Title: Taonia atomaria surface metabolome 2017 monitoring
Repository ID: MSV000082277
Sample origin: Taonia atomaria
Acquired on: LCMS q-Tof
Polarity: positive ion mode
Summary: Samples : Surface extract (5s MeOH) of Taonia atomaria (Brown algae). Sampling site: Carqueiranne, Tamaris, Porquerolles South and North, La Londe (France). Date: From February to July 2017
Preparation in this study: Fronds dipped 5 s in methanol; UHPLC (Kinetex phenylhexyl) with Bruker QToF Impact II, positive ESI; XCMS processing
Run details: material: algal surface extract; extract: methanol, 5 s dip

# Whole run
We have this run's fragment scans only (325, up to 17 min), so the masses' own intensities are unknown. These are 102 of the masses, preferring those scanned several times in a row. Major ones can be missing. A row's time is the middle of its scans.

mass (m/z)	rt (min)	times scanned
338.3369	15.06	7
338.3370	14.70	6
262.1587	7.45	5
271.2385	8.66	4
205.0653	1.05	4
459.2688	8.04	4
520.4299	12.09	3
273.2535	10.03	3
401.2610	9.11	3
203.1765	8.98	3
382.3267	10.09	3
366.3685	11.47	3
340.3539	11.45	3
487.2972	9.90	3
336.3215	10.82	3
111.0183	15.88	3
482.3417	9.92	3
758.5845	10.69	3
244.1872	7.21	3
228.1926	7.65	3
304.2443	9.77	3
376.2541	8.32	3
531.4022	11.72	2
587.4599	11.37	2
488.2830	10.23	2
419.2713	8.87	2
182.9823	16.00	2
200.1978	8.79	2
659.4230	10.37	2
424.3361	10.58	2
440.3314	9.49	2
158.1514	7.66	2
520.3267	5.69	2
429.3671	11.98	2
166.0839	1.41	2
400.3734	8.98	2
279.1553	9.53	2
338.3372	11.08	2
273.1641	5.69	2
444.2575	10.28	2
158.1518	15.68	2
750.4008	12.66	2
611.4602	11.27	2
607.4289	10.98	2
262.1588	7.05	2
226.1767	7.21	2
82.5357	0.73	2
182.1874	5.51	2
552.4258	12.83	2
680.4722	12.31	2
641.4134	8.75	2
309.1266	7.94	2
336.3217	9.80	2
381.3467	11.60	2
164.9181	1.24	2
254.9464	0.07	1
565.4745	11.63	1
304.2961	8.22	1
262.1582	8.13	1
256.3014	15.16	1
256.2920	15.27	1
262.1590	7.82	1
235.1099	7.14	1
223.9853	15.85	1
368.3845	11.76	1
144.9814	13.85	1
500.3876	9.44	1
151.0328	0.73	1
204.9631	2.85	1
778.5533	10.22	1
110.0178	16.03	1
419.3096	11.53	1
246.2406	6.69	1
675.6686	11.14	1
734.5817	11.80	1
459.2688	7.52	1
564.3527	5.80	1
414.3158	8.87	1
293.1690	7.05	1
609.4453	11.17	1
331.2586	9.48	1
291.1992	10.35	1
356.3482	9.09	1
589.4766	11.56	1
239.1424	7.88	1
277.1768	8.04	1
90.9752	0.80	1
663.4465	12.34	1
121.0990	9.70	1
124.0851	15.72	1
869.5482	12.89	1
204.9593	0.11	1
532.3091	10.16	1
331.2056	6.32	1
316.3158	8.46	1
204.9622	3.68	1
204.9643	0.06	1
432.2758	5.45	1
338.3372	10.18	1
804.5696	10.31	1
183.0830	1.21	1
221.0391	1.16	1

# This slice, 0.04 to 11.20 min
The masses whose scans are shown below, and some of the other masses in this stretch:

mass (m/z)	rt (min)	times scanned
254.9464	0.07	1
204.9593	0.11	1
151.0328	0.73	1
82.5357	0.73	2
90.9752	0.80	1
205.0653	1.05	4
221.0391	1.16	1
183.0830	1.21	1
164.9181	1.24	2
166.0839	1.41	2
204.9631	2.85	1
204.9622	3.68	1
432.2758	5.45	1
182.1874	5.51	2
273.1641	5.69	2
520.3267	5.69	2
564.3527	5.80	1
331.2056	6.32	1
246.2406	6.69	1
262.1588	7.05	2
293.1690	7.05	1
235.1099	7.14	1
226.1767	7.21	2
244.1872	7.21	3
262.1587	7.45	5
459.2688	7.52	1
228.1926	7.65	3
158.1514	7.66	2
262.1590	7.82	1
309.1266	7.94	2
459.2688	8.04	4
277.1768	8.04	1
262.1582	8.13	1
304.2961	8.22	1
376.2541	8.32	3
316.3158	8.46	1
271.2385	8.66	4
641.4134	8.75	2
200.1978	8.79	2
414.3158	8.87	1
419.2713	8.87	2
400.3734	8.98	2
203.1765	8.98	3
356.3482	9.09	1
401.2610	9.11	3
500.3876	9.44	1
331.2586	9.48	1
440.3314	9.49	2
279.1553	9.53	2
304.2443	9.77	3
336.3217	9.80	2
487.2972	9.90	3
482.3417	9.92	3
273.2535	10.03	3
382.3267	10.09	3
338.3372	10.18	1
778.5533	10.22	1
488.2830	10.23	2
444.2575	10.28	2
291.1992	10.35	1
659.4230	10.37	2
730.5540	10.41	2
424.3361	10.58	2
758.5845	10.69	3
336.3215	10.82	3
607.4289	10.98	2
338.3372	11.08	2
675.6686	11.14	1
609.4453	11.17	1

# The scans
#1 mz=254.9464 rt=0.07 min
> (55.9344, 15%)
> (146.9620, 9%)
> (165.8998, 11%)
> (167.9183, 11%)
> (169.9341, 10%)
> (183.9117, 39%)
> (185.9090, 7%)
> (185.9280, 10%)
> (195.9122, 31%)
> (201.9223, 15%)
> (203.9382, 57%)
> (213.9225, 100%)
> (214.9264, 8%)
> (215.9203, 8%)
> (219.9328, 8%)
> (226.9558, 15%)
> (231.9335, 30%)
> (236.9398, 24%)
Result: Reads as inorganic or metal-containing ion.

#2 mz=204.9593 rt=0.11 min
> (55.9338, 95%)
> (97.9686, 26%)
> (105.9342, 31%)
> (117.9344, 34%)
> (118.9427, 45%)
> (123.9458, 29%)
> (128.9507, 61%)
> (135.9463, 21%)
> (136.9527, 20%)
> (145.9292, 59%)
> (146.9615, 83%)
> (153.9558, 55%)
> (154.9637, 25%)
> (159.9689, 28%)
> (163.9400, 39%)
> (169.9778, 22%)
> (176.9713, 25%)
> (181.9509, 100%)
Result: Reads as inorganic or metal-containing ion.

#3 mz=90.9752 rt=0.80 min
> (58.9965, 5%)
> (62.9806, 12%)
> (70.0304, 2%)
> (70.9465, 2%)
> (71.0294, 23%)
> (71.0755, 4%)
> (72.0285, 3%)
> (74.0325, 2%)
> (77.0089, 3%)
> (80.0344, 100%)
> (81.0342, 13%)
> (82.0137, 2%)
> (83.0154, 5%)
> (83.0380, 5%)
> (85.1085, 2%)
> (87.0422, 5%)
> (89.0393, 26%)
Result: Mass differences fit CO to 62.9806.

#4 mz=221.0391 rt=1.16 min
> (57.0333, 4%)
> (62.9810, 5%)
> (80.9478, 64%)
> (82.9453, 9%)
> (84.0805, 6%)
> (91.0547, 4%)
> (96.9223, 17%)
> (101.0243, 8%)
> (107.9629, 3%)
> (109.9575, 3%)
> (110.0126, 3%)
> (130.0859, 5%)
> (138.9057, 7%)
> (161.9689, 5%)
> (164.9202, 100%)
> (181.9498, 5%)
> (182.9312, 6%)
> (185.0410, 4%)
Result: Reads as inorganic or metal-containing ion.

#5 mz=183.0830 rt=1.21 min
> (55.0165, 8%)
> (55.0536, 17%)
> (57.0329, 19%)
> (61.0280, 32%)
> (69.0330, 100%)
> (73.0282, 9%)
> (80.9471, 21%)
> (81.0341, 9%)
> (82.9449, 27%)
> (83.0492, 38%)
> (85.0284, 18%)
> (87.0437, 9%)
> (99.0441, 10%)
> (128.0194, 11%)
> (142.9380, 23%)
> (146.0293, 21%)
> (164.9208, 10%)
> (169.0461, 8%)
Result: Fragments with one fitting formula: 83.0492 C5H7O+, 81.0341 C5H5O+, 57.0329 C3H5O+, 55.0536 C4H7+.

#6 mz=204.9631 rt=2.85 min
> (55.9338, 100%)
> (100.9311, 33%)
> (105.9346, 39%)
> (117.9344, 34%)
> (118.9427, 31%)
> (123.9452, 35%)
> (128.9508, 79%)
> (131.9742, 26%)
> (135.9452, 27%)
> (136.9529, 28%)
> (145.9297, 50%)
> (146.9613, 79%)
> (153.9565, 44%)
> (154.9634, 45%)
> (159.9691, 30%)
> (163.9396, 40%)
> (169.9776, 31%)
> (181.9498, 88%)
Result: Reads as inorganic or metal-containing ion.

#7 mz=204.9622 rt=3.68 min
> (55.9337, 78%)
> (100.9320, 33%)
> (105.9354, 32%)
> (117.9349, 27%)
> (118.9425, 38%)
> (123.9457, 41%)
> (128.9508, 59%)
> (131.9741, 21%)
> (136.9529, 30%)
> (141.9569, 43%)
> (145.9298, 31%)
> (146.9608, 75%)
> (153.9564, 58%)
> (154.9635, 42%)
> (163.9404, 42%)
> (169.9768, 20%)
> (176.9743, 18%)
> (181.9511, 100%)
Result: Reads as inorganic or metal-containing ion.

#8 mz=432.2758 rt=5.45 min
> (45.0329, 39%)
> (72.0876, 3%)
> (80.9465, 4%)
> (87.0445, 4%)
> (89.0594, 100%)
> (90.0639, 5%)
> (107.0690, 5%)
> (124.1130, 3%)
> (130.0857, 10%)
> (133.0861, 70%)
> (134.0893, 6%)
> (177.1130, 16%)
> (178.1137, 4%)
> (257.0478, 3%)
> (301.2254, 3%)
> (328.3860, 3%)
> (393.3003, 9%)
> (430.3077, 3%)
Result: [M+NH4]+ of C18H38O10, probably Nonaethylene glycol, OCCOCCOCCOCCOCCOCCOCCOCCOCCO. Likely class: Organooxygen compounds.
Annotated peaks:
45.0329: C2H5O+
89.0594: C4H9O2+ from *CCOCCO
133.0861: C6H13O3+ from *CCOCCOCCO
177.1130: C8H17O4+ from *CCOCCOCCOCCO
Candidates for C18H38O10 [M+NH4]+, with the chance of each:
Nonaethylene glycol, OCCOCCOCCOCCOCCOCCOCCOCCOCCO: 0.79
other: 0.21

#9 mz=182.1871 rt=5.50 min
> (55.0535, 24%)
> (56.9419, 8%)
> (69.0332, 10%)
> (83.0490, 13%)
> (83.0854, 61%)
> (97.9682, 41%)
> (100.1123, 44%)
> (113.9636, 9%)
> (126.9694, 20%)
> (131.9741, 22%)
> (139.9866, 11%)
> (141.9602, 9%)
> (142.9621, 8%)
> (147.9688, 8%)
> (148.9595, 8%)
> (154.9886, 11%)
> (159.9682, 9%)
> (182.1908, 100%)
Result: The ion is C12H24N+.

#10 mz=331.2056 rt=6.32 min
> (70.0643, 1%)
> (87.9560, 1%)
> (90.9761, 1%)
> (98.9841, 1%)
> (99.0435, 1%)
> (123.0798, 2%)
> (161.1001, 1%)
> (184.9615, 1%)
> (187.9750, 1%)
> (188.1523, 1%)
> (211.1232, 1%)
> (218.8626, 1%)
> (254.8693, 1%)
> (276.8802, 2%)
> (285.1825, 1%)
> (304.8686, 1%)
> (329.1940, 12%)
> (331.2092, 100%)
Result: Fragments with one fitting formula: 70.0643 C4H8N+.

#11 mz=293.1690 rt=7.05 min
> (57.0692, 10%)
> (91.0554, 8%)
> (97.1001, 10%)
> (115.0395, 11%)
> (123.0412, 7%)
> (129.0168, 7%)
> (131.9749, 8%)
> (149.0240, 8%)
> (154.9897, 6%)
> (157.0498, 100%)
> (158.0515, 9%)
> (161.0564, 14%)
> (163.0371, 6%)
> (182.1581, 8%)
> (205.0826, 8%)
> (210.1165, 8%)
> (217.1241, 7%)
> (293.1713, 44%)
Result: Fragments with one fitting formula: 97.1001 C7H13+, 57.0692 C4H9+.

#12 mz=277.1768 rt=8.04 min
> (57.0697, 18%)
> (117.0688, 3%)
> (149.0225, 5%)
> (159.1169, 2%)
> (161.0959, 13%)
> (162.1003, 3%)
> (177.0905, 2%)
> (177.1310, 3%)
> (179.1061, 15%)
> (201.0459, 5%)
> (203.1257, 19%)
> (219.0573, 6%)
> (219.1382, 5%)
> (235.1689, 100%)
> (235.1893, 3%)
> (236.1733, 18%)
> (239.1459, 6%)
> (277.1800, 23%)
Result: Ranked ion formulas (unconfirmed): C17H25O3+ 0.28. Mass differences fit C2H2O to 235.1689. Fragments with one fitting formula: 57.0697 C4H9+.

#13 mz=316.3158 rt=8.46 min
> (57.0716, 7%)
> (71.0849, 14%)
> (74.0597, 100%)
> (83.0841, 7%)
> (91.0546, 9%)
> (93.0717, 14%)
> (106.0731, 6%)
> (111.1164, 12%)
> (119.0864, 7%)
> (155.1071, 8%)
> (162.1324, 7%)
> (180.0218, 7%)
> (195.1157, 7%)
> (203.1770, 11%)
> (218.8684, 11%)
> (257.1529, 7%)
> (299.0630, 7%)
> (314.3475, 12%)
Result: Fragments with one fitting formula: 111.1164 C8H15+, 91.0546 C7H7+, 74.0597 C3H8NO+, 71.0849 C5H11+.

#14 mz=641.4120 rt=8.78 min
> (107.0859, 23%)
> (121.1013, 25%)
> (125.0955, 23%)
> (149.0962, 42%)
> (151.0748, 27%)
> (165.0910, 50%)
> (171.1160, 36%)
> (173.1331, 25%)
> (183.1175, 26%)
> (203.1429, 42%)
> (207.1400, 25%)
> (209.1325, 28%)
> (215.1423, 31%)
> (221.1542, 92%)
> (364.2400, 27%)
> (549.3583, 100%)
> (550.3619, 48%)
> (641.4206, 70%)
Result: Ranked ion formulas (unconfirmed): C42H57O5+ 0.09. Fragments with one fitting formula: 173.1331 C13H17+, 171.1160 C13H15+, 149.0962 C10H13O+, 121.1013 C9H13+, 107.0859 C8H11+.

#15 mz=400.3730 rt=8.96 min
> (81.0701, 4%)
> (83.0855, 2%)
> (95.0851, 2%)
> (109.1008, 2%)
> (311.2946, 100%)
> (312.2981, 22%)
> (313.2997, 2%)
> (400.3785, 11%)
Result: [M]+ of C24H50NO3; a weak lead is 2-hydroxyethyl-dimethyl-(2-octadecanoyloxyethyl)azanium, CCCCCCCCCCCCCCCCCC(=O)OCC[N+](C)(C)CCO or something close to it.
Annotated peaks:
311.2946: C20H39O2+ loss of C4H11NO
400.3785: C24H50NO3+ precursor

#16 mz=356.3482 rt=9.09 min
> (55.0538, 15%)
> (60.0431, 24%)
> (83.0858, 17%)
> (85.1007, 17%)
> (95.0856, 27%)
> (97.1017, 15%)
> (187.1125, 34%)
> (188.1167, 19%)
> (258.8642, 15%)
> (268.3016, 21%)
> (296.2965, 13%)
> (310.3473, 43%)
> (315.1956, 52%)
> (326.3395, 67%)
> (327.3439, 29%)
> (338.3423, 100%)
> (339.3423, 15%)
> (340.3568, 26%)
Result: Tentative composition C22H46NO2+.

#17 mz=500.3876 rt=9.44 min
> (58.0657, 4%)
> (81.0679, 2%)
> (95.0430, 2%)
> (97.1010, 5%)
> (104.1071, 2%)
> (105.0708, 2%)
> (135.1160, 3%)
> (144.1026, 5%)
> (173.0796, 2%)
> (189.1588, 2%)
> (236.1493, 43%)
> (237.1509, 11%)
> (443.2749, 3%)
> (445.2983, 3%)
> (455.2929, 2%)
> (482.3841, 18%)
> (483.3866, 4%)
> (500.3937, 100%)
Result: Fragments with one fitting formula: 144.1026 C7H14NO2+, 135.1160 C10H15+, 97.1010 C7H13+, 58.0657 C3H8N+.

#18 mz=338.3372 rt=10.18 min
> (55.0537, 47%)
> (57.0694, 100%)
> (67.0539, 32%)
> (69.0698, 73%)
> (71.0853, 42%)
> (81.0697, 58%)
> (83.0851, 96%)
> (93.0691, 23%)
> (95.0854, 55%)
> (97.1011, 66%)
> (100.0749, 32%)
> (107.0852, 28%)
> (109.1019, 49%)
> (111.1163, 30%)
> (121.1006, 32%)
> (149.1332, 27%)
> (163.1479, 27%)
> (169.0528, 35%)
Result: Tentative composition C22H44NO+.
Annotated peaks:
55.0537: C4H7+
57.0694: C4H9+
67.0539: C5H7+
69.0698: C5H9+
71.0853: C5H11+
81.0697: C6H9+
83.0851: C6H11+
93.0691: C7H9+
95.0854: C7H11+
97.1011: C7H13+
100.0749: C5H10NO+
107.0852: C8H11+
109.1019: C8H13+
111.1163: C8H15+
121.1006: C9H13+
149.1332: C11H17+
163.1479: C12H19+

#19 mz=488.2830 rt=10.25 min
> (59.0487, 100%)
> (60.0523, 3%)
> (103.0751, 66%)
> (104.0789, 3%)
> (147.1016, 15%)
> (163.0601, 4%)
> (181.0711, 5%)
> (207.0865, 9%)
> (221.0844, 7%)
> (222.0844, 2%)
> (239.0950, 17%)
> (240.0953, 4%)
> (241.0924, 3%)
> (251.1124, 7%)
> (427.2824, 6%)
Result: Fragments with one fitting formula: 147.1016 C7H15O3+, 59.0487 C3H7O+.

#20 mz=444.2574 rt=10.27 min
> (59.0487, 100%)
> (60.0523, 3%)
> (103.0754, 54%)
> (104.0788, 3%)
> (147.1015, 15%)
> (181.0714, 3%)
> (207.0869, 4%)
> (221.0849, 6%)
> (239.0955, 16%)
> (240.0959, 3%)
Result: Fragments with one fitting formula: 103.0754 C5H11O2+, 59.0487 C3H7O+.

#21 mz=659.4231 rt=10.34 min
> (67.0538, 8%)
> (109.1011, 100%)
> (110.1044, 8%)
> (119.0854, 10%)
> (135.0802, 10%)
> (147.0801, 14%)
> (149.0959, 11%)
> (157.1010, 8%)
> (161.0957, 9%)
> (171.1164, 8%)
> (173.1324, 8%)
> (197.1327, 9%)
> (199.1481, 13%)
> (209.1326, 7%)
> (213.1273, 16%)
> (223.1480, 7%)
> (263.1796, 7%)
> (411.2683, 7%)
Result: [M+H]+ of C42H58O6, probably Fucoxanthin, CC(=O)OC1CC(C)(C)C(=C=CC(C)=CC=CC(C)=CC=CC=C(C)C=CC=C(C)C(=O)CC23OC2(C)CC(O)CC3(C)C)C(C)(O)C1. Likely class: Prenol lipids.
Annotated peaks:
67.0538: C5H7+
109.1011: C8H13+
119.0854: C9H11+
135.0802: C9H11O+
147.0801: C10H11O+
149.0959: C10H13O+
157.1010: C12H13+
161.0957: C11H13O+
171.1164: C13H15+
173.1324: C13H17+
197.1327: C15H17+
199.1481: C15H19+
209.1326: C16H17+
213.1273: C15H17O+
223.1480: C17H19+
263.1796: C20H23+
411.2683: C30H35O+
Candidates for C42H58O6 [M+H]+, with the chance of each:
Fucoxanthin, CC(=O)OC1CC(C)(C)C(=C=CC(C)=CC=CC(C)=CC=CC=C(C)C=CC=C(C)C(=O)CC23OC2(C)CC(O)CC3(C)C)C(C)(O)C1: 0.86
other: 0.14

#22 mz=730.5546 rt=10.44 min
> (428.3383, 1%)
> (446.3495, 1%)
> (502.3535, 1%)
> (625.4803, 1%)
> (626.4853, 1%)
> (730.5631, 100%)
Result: Tentative composition C44H76NO7+.
Annotated peaks:
428.3383: C24H46NO5+
446.3495: C24H48NO6+
502.3535: C30H48NO5+
625.4803: C40H65O5+ loss of C4H11NO2
730.5631: C44H76NO7+ precursor

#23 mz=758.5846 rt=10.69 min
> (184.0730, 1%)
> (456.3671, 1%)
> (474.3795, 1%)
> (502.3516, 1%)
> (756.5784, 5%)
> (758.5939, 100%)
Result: Ranked ion formulas (unconfirmed): C46H80NO7+ 0.42.

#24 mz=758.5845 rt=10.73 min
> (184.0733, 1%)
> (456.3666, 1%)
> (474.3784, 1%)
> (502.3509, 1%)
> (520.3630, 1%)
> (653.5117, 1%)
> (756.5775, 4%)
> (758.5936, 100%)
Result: Ranked ion formulas (unconfirmed): C46H80NO7+ 0.51. The first would be C46H79NO7 as [M+H]+. If C46H80NO7+: fragments: 653.5117 C42H69O5+, 520.3630 C30H50NO6+, 502.3509 C30H48NO5+, 474.3784 C26H52NO6+, 456.3666 C26H50NO5+.

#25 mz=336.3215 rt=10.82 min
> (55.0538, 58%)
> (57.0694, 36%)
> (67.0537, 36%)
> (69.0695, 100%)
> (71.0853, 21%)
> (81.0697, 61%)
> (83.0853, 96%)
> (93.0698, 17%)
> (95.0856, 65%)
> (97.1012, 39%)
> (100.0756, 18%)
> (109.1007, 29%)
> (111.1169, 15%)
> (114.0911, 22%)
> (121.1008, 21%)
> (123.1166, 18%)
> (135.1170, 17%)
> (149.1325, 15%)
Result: A weak lead: FA 22:2 amide, C22H41NO, [M+H]+.
Annotated peaks:
55.0538: C4H7+
57.0694: C4H9+
67.0537: C5H7+
69.0695: C5H9+
71.0853: C5H11+
81.0697: C6H9+
83.0853: C6H11+
93.0698: C7H9+
95.0856: C7H11+
97.1012: C7H13+
100.0756: C5H10NO+
109.1007: C8H13+
111.1169: C8H15+
114.0911: C6H12NO+
121.1008: C9H13+
123.1166: C9H15+
135.1170: C10H15+
149.1325: C11H17+ loss of C11H25NO

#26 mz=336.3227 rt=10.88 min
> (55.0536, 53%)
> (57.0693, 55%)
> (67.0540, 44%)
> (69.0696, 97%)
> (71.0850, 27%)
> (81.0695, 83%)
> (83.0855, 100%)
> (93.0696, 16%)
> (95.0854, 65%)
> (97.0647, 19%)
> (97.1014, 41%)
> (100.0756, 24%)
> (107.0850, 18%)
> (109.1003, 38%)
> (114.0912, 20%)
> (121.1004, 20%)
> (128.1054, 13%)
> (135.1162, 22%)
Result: A weak lead: FA 22:2 amide, C22H41NO, [M+H]+.
Annotated peaks:
55.0536: C4H7+
57.0693: C4H9+
67.0540: C5H7+
69.0696: C5H9+
71.0850: C5H11+
81.0695: C6H9+
83.0855: C6H11+
93.0696: C7H9+
95.0854: C7H11+
97.0647: C6H9O+
97.1014: C7H13+
100.0756: C5H10NO+
107.0850: C8H11+
109.1003: C8H13+
114.0912: C6H12NO+
121.1004: C9H13+
135.1162: C10H15+

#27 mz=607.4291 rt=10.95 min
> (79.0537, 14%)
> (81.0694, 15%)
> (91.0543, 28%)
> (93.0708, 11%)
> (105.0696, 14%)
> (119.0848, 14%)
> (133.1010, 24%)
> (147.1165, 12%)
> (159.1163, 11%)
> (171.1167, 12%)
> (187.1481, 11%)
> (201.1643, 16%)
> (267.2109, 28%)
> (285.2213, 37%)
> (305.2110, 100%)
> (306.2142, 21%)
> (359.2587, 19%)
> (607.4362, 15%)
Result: Tentative composition C39H59O5+.
Annotated peaks:
79.0537: C6H7+
81.0694: C6H9+
91.0543: C7H7+
105.0696: C8H9+
119.0848: C9H11+
133.1010: C10H13+
147.1165: C11H15+
159.1163: C12H15+
171.1167: C13H15+
187.1481: C14H19+
201.1643: C15H21+
267.2109: C20H27+
285.2213: C20H29O+
305.2110: C19H29O3+
359.2587: C23H35O3+
607.4362: C39H59O5+ precursor

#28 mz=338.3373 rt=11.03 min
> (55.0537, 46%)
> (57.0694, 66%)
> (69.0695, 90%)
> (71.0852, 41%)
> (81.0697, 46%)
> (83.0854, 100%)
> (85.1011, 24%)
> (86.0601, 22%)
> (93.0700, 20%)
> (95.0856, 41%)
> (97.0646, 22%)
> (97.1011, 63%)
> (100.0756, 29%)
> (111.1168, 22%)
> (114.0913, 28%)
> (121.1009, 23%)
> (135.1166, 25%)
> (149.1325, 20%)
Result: A weak lead: FA 22:1 amide, C22H43NO, [M+H]+.
Annotated peaks:
55.0537: C4H7+
57.0694: C4H9+
69.0695: C5H9+
71.0852: C5H11+
81.0697: C6H9+
83.0854: C6H11+
85.1011: C6H13+
86.0601: C4H8NO+
93.0700: C7H9+
95.0856: C7H11+
97.0646: C6H9O+
97.1011: C7H13+
100.0756: C5H10NO+
111.1168: C8H15+
114.0913: C6H12NO+
121.1009: C9H13+
135.1166: C10H15+
149.1325: C11H17+

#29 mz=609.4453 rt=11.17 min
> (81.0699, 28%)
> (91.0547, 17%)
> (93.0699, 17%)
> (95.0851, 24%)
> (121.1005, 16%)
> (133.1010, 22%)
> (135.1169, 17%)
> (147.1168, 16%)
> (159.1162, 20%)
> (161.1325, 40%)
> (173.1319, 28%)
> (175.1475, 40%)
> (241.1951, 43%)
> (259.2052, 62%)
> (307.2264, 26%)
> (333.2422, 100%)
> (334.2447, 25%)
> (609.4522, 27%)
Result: Tentative composition C39H61O5+.
Annotated peaks:
81.0699: C6H9+
91.0547: C7H7+
93.0699: C7H9+
95.0851: C7H11+
121.1005: C9H13+
133.1010: C10H13+
135.1169: C10H15+
147.1168: C11H15+
159.1162: C12H15+
161.1325: C12H17+
173.1319: C13H17+
175.1475: C13H19+
241.1951: C18H25+
259.2052: C18H27O+
307.2264: C19H31O3+
333.2422: C21H33O3+
609.4522: C39H61O5+ precursor

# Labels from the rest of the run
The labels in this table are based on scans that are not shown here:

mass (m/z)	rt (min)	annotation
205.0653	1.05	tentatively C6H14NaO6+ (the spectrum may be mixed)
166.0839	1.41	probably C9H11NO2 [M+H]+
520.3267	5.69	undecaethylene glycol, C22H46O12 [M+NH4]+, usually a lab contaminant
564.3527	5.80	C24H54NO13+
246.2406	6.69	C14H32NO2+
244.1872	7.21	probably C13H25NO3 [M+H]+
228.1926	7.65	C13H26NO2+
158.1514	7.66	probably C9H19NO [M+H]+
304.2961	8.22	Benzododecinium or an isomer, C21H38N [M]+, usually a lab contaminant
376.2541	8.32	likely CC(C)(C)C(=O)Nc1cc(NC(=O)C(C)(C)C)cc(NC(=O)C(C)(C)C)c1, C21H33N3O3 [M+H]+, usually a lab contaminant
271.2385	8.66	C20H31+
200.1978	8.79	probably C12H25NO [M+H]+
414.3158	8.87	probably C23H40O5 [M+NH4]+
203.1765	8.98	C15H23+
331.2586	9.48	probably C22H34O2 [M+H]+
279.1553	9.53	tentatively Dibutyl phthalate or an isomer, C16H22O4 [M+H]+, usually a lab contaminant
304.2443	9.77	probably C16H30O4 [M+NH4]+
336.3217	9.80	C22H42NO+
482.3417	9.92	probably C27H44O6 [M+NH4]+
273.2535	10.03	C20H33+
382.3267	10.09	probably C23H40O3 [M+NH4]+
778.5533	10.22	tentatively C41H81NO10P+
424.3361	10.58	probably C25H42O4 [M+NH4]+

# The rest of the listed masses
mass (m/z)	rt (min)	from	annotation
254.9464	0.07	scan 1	probably an inorganic or metal-containing ion
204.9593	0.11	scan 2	probably an inorganic or metal-containing ion
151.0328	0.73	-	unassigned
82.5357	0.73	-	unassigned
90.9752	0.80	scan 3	unassigned
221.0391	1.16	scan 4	probably an inorganic or metal-containing ion
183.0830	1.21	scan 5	unassigned
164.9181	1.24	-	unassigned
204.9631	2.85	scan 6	probably an inorganic or metal-containing ion
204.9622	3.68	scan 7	probably an inorganic or metal-containing ion
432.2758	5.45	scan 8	likely Nonaethylene glycol, C18H38O10 [M+NH4]+, usually a lab contaminant
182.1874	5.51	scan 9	probably C12H24N+
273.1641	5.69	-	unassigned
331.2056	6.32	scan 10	unassigned
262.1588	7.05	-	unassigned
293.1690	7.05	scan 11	unassigned
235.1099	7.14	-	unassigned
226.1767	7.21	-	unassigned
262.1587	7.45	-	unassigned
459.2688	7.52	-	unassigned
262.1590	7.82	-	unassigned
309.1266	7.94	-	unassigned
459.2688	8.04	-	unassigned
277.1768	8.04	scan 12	unassigned
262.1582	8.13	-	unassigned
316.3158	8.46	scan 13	unassigned
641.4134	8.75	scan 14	unassigned
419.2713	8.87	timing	probably [M+Na]+ of the molecule that gives 414.3158 (C23H40O5)
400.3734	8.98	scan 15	tentatively 2-hydroxyethyl-dimethyl-(2-octadecanoyloxyethyl)azanium or an isomer, C24H50NO3 [M]+, usually a lab contaminant
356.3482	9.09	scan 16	tentatively C22H46NO2+
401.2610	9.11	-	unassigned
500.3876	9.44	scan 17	unassigned
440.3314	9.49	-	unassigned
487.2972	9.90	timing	probably [M+Na]+ of the molecule that gives 482.3417 (C27H44O6)
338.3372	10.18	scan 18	tentatively C22H44NO+
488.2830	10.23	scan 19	unassigned
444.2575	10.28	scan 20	unassigned
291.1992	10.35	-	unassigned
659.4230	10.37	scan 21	likely Fucoxanthin, C42H58O6 [M+H]+
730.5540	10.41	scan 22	tentatively C44H76NO7+
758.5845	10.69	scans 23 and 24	unassigned
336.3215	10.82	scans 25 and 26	tentatively FA 22:2 amide, C22H41NO [M+H]+, usually a lab contaminant
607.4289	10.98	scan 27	tentatively C39H59O5+
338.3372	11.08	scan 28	tentatively FA 22:1 amide, C22H43NO [M+H]+, usually a lab contaminant
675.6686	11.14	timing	probably [2M+H]+ of the molecule that gives 338.3372 (tentatively FA 22:1 amide), usually a lab contaminant
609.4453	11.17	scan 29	tentatively C39H61O5+

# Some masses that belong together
- At 8.87 min, 2 masses probably come from one molecule, C23H40O5: 414.3158 [M+NH4]+ and 419.2713 [M+Na]+.
- At 9.92 min, 2 masses probably come from one molecule, C27H44O6: 482.3417 [M+NH4]+ and 487.2972 [M+Na]+.
- At 11.08 min, 2 masses probably come from one molecule, tentatively FA 22:1 amide (C22H43NO), usually a lab contaminant: 338.3372 [M+H]+ and 675.6686 [2M+H]+.